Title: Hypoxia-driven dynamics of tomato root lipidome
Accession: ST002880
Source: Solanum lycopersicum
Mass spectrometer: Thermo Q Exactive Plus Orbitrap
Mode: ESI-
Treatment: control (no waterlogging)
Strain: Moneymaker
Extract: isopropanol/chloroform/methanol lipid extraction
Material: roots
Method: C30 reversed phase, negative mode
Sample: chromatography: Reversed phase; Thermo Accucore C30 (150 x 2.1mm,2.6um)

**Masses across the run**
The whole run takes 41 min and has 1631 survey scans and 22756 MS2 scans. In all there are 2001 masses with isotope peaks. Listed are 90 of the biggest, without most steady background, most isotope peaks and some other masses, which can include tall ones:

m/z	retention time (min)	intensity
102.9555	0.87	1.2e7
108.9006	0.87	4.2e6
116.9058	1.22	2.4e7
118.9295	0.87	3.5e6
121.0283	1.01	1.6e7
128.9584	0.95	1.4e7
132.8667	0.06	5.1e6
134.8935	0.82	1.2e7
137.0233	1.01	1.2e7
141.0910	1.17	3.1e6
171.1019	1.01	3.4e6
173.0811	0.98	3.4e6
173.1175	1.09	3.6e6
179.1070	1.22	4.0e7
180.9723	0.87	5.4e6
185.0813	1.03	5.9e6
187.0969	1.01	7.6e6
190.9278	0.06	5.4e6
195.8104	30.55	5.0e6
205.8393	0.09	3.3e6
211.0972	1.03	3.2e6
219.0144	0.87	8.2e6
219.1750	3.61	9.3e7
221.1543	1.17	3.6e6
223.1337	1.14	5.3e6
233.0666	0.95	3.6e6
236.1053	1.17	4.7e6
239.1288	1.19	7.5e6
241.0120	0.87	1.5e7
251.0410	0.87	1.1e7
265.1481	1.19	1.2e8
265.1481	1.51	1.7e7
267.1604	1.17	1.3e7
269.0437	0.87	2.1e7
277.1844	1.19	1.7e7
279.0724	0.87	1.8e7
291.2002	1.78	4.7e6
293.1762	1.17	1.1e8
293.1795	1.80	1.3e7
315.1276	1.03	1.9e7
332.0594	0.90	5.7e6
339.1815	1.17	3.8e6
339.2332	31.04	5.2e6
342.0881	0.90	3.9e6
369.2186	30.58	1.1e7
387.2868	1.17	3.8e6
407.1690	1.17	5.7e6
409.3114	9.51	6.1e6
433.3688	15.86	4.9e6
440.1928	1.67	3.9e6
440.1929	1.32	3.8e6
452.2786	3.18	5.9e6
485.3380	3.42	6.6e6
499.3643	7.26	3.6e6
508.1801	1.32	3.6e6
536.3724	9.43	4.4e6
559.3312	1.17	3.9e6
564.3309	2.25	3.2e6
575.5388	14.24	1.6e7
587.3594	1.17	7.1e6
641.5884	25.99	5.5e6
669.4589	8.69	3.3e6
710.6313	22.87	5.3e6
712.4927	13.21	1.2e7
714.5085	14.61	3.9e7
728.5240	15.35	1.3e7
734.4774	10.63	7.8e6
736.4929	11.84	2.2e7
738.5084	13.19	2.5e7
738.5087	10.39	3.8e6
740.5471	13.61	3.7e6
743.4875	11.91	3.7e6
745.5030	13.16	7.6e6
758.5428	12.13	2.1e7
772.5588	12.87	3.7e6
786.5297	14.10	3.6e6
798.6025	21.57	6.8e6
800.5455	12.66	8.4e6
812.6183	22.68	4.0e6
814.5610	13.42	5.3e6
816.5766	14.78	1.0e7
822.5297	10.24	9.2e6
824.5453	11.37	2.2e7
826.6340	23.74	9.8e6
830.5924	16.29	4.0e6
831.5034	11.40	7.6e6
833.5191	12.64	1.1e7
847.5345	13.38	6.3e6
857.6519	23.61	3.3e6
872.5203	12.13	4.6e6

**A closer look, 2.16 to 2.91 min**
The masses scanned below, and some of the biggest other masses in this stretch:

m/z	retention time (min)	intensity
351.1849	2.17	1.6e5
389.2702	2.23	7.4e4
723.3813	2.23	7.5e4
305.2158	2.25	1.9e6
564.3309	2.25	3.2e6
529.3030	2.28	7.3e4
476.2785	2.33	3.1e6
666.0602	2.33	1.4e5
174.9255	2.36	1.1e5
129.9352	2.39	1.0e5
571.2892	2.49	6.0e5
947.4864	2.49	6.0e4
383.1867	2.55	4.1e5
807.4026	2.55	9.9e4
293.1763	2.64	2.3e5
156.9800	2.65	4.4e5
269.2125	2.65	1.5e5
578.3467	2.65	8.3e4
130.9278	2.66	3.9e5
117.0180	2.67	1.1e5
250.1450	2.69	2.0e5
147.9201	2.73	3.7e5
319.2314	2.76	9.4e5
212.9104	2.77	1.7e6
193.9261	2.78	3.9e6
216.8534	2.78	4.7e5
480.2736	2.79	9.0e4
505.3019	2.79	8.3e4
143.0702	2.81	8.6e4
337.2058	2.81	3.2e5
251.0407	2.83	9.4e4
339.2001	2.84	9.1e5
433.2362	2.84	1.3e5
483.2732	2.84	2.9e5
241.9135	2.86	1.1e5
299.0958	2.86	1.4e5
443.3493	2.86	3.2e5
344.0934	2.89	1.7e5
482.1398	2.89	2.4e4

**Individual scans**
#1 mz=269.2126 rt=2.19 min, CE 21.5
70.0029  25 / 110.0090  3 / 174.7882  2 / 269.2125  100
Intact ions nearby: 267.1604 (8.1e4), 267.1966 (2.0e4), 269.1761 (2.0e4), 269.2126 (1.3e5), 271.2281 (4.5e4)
Ion formula probably C16H29O3-. This scan alone may not settle the call.

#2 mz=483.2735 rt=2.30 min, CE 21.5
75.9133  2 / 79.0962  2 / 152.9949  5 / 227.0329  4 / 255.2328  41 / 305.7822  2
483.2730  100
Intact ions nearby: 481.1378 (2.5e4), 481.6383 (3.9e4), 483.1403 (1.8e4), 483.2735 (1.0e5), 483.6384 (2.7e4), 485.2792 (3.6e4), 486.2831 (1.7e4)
[M-H]- of LPG 16:0, C22H45O9P (rule-based lipid annotation). The spectrum gives chain length, not branching or attachment site.
Peak assignments:
- 152.9949 = C3H6O5P-
- 227.0329 = C6H12O7P-
- 255.2328 = C16H31O2-
- 483.2730 = C22H44O9P- (precursor)

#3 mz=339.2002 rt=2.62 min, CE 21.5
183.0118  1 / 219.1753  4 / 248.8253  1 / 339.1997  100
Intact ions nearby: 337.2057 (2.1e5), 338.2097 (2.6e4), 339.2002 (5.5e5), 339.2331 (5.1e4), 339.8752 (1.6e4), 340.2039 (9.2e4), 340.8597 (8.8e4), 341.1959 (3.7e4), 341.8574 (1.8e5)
Ion C19H31O3S-, likely [M-H]- of C19H32O3S; structure open. (p = 0.97).
Peak assignments:
- 183.0118 = C8H7O3S-
- 219.1753 = C15H23O-
- 339.1997 = C19H31O3S- (precursor)

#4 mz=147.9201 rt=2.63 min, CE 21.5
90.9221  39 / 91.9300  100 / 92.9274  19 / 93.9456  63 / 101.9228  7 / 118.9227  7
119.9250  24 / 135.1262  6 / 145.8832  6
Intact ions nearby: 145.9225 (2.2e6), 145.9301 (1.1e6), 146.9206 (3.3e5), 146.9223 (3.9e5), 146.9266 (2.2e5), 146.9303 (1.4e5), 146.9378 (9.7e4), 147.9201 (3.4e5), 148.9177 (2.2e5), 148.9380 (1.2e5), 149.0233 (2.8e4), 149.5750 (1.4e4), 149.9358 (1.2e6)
Reads as inorganic or metal-containing ion. (p = 0.80)

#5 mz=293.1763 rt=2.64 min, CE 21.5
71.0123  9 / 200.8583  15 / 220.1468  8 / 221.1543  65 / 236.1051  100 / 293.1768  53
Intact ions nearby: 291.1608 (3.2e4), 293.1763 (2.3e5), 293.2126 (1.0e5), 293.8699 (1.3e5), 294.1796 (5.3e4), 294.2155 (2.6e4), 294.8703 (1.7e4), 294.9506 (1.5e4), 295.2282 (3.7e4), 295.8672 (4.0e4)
Ion C17H25O4-, likely [M-H]- of C17H26O4; structure open. (p = 0.99).
Structure candidates for C17H26O4 [M-H]-, most likely first:
- 37% CC(C)(C)C1=CC(O)(CCC(=O)O)C=C(C(C)(C)C)C1=O
- 4% CCOC(=O)C1=CC(O)(C(C)(C)C)C(=O)C(C(C)(C)C)=C1
- 4% (3,5-ditert-butyl-4-hydroxyphenyl) 3-hydroxypropanoate, CC(C)(C)c1cc(OC(=O)CCO)cc(C(C)(C)C)c1O
- 55% other
Peak assignments:
- 221.1543 = C14H21O2-
- 236.1051 = C13H16O4-•
- 293.1768 = C17H25O4- (precursor)

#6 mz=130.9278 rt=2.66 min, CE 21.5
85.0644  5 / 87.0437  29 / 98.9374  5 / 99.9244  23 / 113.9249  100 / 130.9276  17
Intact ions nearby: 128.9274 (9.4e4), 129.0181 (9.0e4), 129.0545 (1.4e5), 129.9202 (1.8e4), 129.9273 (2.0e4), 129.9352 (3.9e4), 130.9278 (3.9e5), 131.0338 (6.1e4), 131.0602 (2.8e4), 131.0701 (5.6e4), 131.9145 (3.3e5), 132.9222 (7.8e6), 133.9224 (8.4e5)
Reads as inorganic or metal-containing ion. (p = 0.80)

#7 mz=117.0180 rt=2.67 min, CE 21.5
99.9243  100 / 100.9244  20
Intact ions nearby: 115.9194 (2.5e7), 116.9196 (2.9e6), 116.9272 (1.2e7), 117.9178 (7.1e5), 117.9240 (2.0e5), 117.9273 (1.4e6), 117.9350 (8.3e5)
Reads as inorganic or metal-containing ion. This scan alone may not settle the call. (p = 0.78) The spectrum may be mixed.

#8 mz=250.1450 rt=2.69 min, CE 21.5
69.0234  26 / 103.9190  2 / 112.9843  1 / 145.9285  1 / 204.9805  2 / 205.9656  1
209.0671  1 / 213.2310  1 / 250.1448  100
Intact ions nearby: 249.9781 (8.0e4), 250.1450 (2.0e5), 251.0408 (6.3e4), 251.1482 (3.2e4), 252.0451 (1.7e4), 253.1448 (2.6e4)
Reads as inorganic or metal-containing ion. This scan alone may not settle the call. (p = 0.78)

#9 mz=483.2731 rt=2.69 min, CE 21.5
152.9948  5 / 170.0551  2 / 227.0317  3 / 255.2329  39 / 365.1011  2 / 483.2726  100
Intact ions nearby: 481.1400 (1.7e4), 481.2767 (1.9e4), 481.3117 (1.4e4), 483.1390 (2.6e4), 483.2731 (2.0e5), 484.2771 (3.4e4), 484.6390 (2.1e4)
Fragments are those of a lysophosphatidylglycerol. Mass fits LPG 16:0, C22H45O9P, as [M-H]-. Branching and the place of the chain on the backbone are not determined.
Peak assignments:
- 227.0317 = C6H12O7P-
- 255.2329 = C16H31O2-
- 483.2726 = C22H44O9P- (precursor)

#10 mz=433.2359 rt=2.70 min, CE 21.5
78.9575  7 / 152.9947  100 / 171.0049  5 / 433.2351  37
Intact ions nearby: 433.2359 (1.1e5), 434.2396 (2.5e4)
Composition C21H38O7P-; not identified further. This scan alone may not settle the call.

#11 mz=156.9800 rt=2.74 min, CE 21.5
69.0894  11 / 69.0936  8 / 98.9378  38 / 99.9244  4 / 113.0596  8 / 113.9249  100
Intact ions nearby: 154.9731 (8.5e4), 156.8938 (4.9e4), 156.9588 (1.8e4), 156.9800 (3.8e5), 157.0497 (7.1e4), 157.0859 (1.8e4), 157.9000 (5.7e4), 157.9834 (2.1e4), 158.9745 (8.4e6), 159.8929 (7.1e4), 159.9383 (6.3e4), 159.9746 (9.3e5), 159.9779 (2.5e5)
Reads as inorganic or metal-containing ion. (p = 0.80)

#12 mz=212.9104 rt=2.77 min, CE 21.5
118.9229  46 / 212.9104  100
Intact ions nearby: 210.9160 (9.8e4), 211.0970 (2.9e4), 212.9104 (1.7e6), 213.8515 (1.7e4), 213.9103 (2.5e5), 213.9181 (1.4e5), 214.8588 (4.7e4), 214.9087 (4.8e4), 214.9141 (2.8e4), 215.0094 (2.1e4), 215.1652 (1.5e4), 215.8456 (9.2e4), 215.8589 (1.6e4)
Reads as inorganic or metal-containing ion. (p = 0.80)

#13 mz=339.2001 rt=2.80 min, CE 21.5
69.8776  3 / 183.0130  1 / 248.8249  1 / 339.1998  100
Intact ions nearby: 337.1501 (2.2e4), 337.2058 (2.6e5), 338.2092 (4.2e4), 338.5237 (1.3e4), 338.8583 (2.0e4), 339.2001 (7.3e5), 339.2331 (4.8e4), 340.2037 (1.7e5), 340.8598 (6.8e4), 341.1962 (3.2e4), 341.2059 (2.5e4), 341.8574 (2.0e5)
Ion formula probably C19H31O3S-. This scan alone may not settle the call.

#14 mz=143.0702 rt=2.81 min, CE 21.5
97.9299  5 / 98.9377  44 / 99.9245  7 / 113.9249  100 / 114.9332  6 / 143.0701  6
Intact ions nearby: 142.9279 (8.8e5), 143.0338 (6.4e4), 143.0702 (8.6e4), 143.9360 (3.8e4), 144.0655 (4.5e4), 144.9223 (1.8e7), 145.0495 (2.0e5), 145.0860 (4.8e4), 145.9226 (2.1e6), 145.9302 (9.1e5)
Reads as inorganic or metal-containing ion. (p = 0.80) The spectrum may be mixed.

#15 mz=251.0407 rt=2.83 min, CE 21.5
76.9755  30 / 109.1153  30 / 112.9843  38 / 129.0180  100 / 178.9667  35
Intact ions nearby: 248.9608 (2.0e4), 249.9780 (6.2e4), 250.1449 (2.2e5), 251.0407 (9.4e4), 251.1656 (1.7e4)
Ion formula probably C8H11O9-. This scan alone may not settle the call.

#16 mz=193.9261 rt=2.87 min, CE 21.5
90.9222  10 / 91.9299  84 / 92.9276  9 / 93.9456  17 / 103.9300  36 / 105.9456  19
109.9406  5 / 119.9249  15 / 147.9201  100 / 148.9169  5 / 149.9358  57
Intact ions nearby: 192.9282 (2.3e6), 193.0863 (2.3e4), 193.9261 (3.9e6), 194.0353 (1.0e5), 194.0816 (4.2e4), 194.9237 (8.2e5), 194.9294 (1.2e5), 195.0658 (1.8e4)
Reads as inorganic or metal-containing ion. (p = 0.80)

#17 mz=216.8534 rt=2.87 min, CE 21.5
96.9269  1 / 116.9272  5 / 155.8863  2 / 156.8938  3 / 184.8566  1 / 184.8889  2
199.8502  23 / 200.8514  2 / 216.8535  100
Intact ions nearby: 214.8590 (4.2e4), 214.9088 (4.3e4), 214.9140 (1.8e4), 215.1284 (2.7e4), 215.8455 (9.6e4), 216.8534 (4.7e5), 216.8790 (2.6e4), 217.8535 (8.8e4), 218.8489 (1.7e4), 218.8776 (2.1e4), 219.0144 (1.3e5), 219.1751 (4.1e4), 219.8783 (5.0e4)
Reads as inorganic or metal-containing ion. (p = 0.80)

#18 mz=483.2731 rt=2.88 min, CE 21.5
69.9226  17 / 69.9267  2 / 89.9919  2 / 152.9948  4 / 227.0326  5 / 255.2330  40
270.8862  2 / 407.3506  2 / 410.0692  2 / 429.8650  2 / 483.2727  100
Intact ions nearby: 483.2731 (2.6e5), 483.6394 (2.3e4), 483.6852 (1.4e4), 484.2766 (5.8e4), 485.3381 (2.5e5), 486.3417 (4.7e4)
Level 3: LPG 16:0 | C22H45O9P | [M-H]-.
Peak assignments:
- 227.0326 = C6H12O7P-
- 255.2330 = C16H31O2-
- 483.2727 = C22H44O9P- (precursor)

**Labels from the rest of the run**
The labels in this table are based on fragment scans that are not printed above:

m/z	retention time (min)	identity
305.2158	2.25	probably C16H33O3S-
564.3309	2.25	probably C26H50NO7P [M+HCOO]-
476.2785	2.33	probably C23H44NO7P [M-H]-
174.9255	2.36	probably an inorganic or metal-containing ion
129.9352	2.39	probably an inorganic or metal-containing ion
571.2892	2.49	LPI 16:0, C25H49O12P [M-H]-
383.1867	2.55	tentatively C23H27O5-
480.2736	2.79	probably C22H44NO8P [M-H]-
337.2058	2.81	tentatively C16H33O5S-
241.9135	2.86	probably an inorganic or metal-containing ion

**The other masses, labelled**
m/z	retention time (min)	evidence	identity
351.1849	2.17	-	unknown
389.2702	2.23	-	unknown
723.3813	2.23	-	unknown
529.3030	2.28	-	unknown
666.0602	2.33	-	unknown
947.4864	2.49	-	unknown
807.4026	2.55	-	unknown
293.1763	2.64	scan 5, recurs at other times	probably C17H26O4 [M-H]- (perhaps background, or a peak's tail)
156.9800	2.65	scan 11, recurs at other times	probably an inorganic or metal-containing ion (perhaps background, or a peak's tail)
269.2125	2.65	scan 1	tentatively C16H29O3-
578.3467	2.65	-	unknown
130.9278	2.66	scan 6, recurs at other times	probably an inorganic or metal-containing ion (perhaps background, or a peak's tail)
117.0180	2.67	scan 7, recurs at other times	probably an inorganic or metal-containing ion (perhaps background, or a peak's tail)
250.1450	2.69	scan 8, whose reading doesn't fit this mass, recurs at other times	unknown (perhaps background, or a peak's tail)
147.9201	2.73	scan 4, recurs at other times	probably an inorganic or metal-containing ion (perhaps background, or a peak's tail)
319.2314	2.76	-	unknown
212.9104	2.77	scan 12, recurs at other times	probably an inorganic or metal-containing ion (perhaps background, or a peak's tail)
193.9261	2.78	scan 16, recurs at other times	probably an inorganic or metal-containing ion (perhaps background, or a peak's tail)
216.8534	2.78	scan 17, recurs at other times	probably an inorganic or metal-containing ion (perhaps background, or a peak's tail)
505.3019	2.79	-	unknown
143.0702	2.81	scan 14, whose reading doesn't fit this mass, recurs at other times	unknown (perhaps background, or a peak's tail)
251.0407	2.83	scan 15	tentatively C8H11O9-
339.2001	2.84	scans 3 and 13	probably C19H32O3S [M-H]-
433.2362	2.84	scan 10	probably C21H38O7P-
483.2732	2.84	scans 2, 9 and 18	LPG 16:0, C22H45O9P [M-H]-
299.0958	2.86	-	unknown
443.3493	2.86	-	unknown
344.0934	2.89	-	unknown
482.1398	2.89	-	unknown